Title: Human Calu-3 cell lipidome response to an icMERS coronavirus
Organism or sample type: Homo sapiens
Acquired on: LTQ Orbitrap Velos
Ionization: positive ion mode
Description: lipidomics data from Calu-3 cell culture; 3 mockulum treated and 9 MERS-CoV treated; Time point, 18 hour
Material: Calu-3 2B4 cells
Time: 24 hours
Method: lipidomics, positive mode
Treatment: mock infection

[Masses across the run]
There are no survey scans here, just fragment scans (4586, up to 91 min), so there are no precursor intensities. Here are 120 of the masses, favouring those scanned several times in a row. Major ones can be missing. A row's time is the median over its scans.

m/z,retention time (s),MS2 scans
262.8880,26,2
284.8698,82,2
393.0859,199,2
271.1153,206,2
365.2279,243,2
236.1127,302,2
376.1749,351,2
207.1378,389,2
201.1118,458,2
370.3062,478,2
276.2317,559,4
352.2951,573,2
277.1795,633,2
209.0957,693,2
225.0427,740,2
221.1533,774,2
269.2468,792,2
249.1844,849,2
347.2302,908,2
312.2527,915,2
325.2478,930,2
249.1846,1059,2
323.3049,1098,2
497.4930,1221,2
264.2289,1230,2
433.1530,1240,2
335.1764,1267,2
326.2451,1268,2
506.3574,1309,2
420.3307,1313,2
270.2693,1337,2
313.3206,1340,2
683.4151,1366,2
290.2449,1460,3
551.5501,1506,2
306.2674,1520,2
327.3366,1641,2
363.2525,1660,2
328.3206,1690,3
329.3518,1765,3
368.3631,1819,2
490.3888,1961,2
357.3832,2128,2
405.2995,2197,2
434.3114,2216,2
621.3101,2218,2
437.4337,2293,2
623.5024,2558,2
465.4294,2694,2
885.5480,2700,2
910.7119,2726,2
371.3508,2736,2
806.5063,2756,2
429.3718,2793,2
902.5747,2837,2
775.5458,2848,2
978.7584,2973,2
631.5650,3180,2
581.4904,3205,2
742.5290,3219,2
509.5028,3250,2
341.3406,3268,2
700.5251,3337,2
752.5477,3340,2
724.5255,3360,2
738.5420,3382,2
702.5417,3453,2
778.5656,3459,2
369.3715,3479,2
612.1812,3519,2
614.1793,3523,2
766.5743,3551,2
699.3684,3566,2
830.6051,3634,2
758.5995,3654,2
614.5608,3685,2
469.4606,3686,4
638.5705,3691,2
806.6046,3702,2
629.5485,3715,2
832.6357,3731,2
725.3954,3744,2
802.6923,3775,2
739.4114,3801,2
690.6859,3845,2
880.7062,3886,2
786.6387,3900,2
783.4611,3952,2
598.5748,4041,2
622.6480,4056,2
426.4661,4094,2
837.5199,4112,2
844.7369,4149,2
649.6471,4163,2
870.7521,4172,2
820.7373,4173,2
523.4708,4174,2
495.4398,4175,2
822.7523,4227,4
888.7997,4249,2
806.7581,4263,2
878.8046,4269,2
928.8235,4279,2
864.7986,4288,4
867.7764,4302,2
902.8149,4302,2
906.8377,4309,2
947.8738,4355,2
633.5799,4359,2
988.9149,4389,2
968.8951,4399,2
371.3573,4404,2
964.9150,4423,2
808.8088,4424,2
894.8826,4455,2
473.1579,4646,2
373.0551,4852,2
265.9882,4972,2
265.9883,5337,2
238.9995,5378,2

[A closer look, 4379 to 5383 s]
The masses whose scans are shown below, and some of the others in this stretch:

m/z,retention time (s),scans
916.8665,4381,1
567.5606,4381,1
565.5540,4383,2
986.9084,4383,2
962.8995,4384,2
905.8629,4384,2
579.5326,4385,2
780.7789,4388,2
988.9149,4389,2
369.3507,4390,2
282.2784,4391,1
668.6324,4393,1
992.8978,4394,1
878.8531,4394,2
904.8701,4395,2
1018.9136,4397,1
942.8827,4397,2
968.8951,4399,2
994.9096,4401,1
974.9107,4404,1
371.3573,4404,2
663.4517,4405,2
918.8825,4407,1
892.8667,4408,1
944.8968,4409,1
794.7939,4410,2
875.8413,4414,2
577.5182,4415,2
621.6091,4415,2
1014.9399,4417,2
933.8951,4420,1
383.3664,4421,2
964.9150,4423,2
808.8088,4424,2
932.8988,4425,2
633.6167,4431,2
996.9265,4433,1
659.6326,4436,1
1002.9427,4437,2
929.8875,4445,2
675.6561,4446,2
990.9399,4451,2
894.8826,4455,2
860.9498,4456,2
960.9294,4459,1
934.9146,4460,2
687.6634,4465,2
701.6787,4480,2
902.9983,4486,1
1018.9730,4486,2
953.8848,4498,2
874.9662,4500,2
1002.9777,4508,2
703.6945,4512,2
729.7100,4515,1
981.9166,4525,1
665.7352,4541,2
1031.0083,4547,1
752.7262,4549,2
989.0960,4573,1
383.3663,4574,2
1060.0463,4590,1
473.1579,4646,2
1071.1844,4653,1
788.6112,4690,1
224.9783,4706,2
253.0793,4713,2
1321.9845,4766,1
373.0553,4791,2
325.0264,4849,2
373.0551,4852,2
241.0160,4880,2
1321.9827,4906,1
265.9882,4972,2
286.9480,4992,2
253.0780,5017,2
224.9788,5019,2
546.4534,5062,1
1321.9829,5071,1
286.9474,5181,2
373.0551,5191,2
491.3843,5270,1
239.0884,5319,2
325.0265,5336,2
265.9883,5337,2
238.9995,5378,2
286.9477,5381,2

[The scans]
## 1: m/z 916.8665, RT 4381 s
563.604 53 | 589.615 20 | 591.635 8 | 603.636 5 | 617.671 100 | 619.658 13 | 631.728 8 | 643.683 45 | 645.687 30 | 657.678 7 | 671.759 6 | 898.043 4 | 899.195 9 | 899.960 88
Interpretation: Ion formula probably C59H114NO5+. A better scan would help confirm this.

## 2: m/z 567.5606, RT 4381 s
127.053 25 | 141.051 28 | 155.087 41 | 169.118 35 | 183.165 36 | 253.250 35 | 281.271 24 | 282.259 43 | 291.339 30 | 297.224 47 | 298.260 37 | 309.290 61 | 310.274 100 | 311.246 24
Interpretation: Ion formula probably C39H71N2+. A better scan would help confirm this.

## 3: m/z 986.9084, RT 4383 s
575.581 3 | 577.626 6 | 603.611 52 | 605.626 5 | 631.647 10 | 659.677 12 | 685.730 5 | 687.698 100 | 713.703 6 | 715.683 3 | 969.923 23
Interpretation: Fragments: 713.703 C45H93O5+, 577.626 C40H81O+. Ion formula probably C63H120NO6+.

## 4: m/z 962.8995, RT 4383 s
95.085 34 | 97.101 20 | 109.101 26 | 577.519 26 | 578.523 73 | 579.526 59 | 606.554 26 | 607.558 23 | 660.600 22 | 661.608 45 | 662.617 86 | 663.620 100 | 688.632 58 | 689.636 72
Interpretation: Ion formula probably C61H118NO6+. What was isolated is the M+2 isotope of that ion.

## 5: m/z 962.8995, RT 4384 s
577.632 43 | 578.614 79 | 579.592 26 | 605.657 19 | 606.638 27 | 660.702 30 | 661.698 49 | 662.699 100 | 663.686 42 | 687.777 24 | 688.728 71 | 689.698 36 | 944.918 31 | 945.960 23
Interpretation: The ion is C61H118NO6+. What was isolated is the M+2 isotope of that ion.

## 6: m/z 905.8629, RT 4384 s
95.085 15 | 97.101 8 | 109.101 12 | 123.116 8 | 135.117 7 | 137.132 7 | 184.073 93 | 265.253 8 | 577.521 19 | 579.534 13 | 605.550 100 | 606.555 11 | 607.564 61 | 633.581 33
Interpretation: Low-mass fragments fit 137.132 C10H17+, 123.116 C9H15+, 109.101 C8H13+, 97.101 C7H13+, 95.085 C7H11+.

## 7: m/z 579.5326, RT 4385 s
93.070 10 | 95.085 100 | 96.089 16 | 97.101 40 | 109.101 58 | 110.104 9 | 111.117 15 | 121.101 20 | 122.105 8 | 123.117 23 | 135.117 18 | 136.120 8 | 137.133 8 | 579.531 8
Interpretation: Ion formula probably C37H71O4+.

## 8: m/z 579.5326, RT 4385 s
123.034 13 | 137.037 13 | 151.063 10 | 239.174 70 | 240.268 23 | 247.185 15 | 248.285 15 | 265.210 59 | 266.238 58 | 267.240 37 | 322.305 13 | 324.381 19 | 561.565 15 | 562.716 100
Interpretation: The ion is C37H71O4+. A better scan would help confirm this.

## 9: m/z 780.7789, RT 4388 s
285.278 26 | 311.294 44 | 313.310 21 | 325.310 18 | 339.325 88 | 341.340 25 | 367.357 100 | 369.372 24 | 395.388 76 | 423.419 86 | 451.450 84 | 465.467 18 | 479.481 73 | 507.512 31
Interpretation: Ion formula probably C50H102NO4+.

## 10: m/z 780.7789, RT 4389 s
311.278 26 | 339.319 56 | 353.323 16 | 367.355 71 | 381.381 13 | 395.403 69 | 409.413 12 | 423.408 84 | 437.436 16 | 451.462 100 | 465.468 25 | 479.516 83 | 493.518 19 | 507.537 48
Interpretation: Ion formula probably C50H102NO4+. A better scan would help confirm this.

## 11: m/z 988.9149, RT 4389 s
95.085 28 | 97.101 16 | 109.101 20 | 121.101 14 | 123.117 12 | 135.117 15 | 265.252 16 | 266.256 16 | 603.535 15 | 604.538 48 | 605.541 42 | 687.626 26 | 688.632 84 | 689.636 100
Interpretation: Ion formula probably C63H120NO6+. What was isolated is the M+2 isotope of that ion.

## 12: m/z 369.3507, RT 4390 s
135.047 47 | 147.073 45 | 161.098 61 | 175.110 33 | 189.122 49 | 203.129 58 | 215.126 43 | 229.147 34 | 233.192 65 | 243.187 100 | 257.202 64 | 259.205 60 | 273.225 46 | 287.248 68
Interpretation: The ion is C27H45+. A better scan would help confirm this. Much of the strong signal is not assigned to this ion.

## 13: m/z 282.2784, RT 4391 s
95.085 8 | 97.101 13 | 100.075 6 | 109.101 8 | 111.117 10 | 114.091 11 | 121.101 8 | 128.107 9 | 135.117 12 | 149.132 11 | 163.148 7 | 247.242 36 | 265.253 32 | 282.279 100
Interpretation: Precursor loses NH3 to 265.253, H2O + NH3 to 247.242. Peaks explained: 265.253 C18H33O+, 247.242 C18H31+. Tentatively the lipid FA 18:1 amide (C18H35NO, [M+H]+). Estimated probability 0.61.

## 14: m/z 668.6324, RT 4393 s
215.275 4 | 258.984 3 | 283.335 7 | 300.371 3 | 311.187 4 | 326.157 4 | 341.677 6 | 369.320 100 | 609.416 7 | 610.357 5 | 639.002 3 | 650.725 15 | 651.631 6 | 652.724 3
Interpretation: Ion formula probably C45H82NO2+. Much of the strong signal is not assigned to this ion.

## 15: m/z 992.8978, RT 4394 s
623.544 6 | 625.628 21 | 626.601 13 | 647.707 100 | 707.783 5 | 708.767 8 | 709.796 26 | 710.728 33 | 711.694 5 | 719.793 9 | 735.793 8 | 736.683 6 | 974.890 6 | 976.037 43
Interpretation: Fragments: 735.793 C50H103O2+, 647.707 C45H91O+, 625.628 C44H81O+. Ion formula probably C65H118NO5+. Estimated probability 0.55.

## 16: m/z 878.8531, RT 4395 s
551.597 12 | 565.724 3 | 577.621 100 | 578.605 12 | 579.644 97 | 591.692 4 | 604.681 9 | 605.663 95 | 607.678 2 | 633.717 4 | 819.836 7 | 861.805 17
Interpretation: Ion formula probably C56H112NO5+. A better scan would help confirm this.

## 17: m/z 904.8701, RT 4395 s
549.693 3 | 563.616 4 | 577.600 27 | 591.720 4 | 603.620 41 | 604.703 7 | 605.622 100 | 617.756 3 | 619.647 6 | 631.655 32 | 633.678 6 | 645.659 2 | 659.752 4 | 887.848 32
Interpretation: Ion formula probably C58H114NO5+. A better scan would help confirm this.

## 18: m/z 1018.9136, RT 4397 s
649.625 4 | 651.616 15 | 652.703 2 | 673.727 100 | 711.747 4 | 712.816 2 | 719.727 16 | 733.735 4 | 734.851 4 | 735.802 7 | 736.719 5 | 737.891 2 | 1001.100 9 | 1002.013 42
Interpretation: Ion formula probably C67H120NO5+. A better scan would help confirm this.

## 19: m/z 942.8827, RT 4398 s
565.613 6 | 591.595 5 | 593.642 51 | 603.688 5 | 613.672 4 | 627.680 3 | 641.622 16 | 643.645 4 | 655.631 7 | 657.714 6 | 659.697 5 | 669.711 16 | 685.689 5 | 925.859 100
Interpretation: Precursor loses NH3 to 925.859. Assigned product ions: 925.859 C61H113O5+, 641.622 C44H81O2+. Ion formula probably C61H116NO5+.

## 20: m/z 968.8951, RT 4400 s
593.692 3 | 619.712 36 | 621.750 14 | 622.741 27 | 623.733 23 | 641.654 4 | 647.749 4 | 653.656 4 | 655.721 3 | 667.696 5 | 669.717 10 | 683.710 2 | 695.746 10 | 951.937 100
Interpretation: Ion formula probably C63H118NO5+. A better scan would help confirm this.

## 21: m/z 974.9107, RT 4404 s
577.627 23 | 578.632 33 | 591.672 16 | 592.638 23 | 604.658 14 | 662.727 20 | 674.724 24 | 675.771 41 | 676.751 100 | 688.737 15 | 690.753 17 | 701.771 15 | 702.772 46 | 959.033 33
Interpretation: Assigned ions: 592.638 C40H82NO+, 577.627 C40H81O+. Ion formula probably C62H120NO6+.

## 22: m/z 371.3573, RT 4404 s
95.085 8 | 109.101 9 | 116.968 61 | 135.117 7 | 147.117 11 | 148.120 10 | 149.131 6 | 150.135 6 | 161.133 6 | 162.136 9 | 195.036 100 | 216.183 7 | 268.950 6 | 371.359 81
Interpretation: Low-mass fragments fit 161.133 C12H17+, 147.117 C11H15+, 135.117 C10H15+, 109.101 C8H13+, 95.085 C7H11+.

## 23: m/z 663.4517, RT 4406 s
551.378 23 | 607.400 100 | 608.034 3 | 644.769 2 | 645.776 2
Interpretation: The ion is C42H64O4P+. A better scan would help confirm this.

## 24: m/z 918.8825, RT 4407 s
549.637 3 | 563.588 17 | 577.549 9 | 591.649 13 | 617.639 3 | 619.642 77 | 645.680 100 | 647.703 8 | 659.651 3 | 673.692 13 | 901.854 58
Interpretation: Ion formula probably C59H116NO5+. Estimated probability 0.74.

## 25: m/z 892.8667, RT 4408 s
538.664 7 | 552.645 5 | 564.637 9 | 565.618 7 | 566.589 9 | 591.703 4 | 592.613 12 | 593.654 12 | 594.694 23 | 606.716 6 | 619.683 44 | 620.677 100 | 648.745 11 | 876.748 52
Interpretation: Ion formula probably C57H114NO5+. A better scan would help confirm this.

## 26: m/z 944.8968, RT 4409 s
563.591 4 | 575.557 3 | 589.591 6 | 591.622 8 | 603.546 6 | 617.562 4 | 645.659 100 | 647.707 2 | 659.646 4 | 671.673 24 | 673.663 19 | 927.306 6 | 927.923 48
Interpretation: Ion formula probably C61H118NO5+. A better scan would help confirm this.

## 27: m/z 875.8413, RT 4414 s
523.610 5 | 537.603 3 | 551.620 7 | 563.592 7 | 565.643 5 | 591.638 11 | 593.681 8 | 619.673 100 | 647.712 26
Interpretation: Ion formula probably C57H111O5+.

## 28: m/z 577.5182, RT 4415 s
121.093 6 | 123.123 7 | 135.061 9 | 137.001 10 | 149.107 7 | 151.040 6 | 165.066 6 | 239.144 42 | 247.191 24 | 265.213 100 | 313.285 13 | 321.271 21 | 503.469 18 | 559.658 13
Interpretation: Ion formula probably C37H69O4+. A better scan would help confirm this. Much of the strong signal is not assigned to this ion.

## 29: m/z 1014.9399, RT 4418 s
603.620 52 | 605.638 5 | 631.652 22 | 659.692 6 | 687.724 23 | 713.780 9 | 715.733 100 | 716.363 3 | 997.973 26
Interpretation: The ion is C65H124NO6+. A better scan would help confirm this. Estimated probability 0.98.

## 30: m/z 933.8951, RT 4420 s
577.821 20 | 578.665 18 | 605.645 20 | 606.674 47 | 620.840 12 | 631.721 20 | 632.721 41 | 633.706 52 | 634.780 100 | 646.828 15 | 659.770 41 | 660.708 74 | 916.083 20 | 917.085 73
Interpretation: Ion formula probably C59H117N2O5+. A better scan would help confirm this.

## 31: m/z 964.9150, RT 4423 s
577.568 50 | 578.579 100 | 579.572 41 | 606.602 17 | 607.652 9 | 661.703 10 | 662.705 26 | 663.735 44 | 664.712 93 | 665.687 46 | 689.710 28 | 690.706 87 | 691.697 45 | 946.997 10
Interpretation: Ion formula probably C61H120NO6+. What was isolated is the M+2 isotope of that ion.

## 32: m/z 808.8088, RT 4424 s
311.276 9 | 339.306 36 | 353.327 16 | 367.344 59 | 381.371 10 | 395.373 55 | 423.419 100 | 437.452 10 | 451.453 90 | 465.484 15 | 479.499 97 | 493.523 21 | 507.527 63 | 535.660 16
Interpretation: Ion formula probably C52H106NO4+. A better scan would help confirm this.

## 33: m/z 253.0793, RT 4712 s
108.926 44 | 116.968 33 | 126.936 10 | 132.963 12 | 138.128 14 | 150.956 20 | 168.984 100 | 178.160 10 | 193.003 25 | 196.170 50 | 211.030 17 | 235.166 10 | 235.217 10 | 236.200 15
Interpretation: Not annotated.

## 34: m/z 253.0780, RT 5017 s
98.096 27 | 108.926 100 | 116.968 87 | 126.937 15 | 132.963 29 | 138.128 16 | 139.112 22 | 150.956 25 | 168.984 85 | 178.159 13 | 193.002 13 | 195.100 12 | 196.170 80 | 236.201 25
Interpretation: Low-mass fragments fit 98.096 C6H12N+.

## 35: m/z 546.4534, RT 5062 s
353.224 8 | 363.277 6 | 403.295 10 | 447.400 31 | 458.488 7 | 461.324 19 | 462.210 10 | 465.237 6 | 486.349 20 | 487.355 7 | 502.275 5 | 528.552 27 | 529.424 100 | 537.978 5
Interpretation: Ion formula probably C34H60NO4+. A better scan would help confirm this. Estimated probability 0.61.

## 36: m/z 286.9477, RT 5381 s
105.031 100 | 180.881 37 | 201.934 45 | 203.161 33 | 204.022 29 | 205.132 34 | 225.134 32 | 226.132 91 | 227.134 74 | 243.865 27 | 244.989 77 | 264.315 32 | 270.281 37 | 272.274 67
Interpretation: Unknown.

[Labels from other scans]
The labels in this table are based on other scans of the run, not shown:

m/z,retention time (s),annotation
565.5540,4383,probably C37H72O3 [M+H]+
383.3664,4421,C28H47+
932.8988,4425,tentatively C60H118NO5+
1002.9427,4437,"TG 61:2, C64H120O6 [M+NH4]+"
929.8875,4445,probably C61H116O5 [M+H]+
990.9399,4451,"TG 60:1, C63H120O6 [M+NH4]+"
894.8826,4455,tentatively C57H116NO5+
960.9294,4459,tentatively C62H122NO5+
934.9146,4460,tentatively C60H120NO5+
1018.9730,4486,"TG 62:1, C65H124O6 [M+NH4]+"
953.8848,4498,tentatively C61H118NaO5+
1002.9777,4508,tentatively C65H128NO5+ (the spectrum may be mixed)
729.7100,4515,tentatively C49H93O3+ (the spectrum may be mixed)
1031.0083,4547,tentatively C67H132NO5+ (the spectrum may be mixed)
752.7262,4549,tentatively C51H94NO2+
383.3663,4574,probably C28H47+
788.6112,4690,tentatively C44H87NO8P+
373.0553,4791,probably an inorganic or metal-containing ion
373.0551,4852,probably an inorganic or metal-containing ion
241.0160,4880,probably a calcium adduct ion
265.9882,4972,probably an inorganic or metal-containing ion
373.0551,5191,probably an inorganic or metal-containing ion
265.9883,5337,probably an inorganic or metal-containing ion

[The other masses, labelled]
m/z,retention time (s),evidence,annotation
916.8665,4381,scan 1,tentatively C59H114NO5+
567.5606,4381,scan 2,tentatively C39H71N2+
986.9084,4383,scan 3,tentatively C63H120NO6+
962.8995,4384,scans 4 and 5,perhaps an isotope peak of C61H118NO6+
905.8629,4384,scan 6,unlabelled
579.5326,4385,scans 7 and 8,tentatively C37H71O4+
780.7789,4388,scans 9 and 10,tentatively C50H102NO4+
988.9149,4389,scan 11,perhaps an isotope peak of C63H120NO6+
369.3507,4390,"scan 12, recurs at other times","probably C27H45+ (the spectrum may be mixed) (perhaps background, or a peak's tail)"
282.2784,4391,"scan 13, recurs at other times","tentatively FA 18:1 amide, C18H35NO [M+H]+, usually a lab contaminant (perhaps background, or a peak's tail)"
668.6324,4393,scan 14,tentatively C45H82NO2+ (the spectrum may be mixed)
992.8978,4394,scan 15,tentatively C65H118NO5+
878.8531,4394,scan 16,tentatively C56H112NO5+
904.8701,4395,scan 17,tentatively C58H114NO5+
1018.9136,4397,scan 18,tentatively C67H120NO5+
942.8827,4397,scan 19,tentatively C61H116NO5+
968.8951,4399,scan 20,tentatively C63H118NO5+
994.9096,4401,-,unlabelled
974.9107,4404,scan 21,tentatively C62H120NO6+
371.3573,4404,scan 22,unlabelled
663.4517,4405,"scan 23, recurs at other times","probably C42H64O4P+ (perhaps background, or a peak's tail)"
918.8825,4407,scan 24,tentatively C59H116NO5+
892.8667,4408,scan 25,tentatively C57H114NO5+
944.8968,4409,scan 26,tentatively C61H118NO5+
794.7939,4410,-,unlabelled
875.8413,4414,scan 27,tentatively C57H111O5+
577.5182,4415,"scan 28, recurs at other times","tentatively C37H69O4+ (the spectrum may be mixed) (perhaps background, or a peak's tail)"
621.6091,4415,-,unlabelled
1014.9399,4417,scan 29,probably C65H124NO6+
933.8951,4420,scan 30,tentatively C59H117N2O5+
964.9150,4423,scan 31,perhaps an isotope peak of C61H120NO6+
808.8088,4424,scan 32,tentatively C52H106NO4+
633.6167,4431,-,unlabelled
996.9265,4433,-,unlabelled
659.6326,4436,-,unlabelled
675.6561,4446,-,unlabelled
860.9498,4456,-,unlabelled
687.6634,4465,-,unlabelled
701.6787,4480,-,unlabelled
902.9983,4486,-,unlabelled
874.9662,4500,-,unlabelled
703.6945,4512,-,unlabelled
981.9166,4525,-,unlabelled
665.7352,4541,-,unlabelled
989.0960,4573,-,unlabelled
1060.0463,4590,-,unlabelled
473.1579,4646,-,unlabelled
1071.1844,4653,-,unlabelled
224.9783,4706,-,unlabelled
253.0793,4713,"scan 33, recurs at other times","unlabelled (perhaps background, or a peak's tail)"
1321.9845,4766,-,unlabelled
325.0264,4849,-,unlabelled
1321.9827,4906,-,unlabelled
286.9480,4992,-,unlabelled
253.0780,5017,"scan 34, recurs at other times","unlabelled (perhaps background, or a peak's tail)"
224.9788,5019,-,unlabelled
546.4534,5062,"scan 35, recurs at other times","tentatively C34H60NO4+ (perhaps background, or a peak's tail)"
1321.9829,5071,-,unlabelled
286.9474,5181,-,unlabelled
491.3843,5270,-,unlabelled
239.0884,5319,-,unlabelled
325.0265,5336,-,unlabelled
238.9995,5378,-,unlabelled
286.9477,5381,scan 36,unlabelled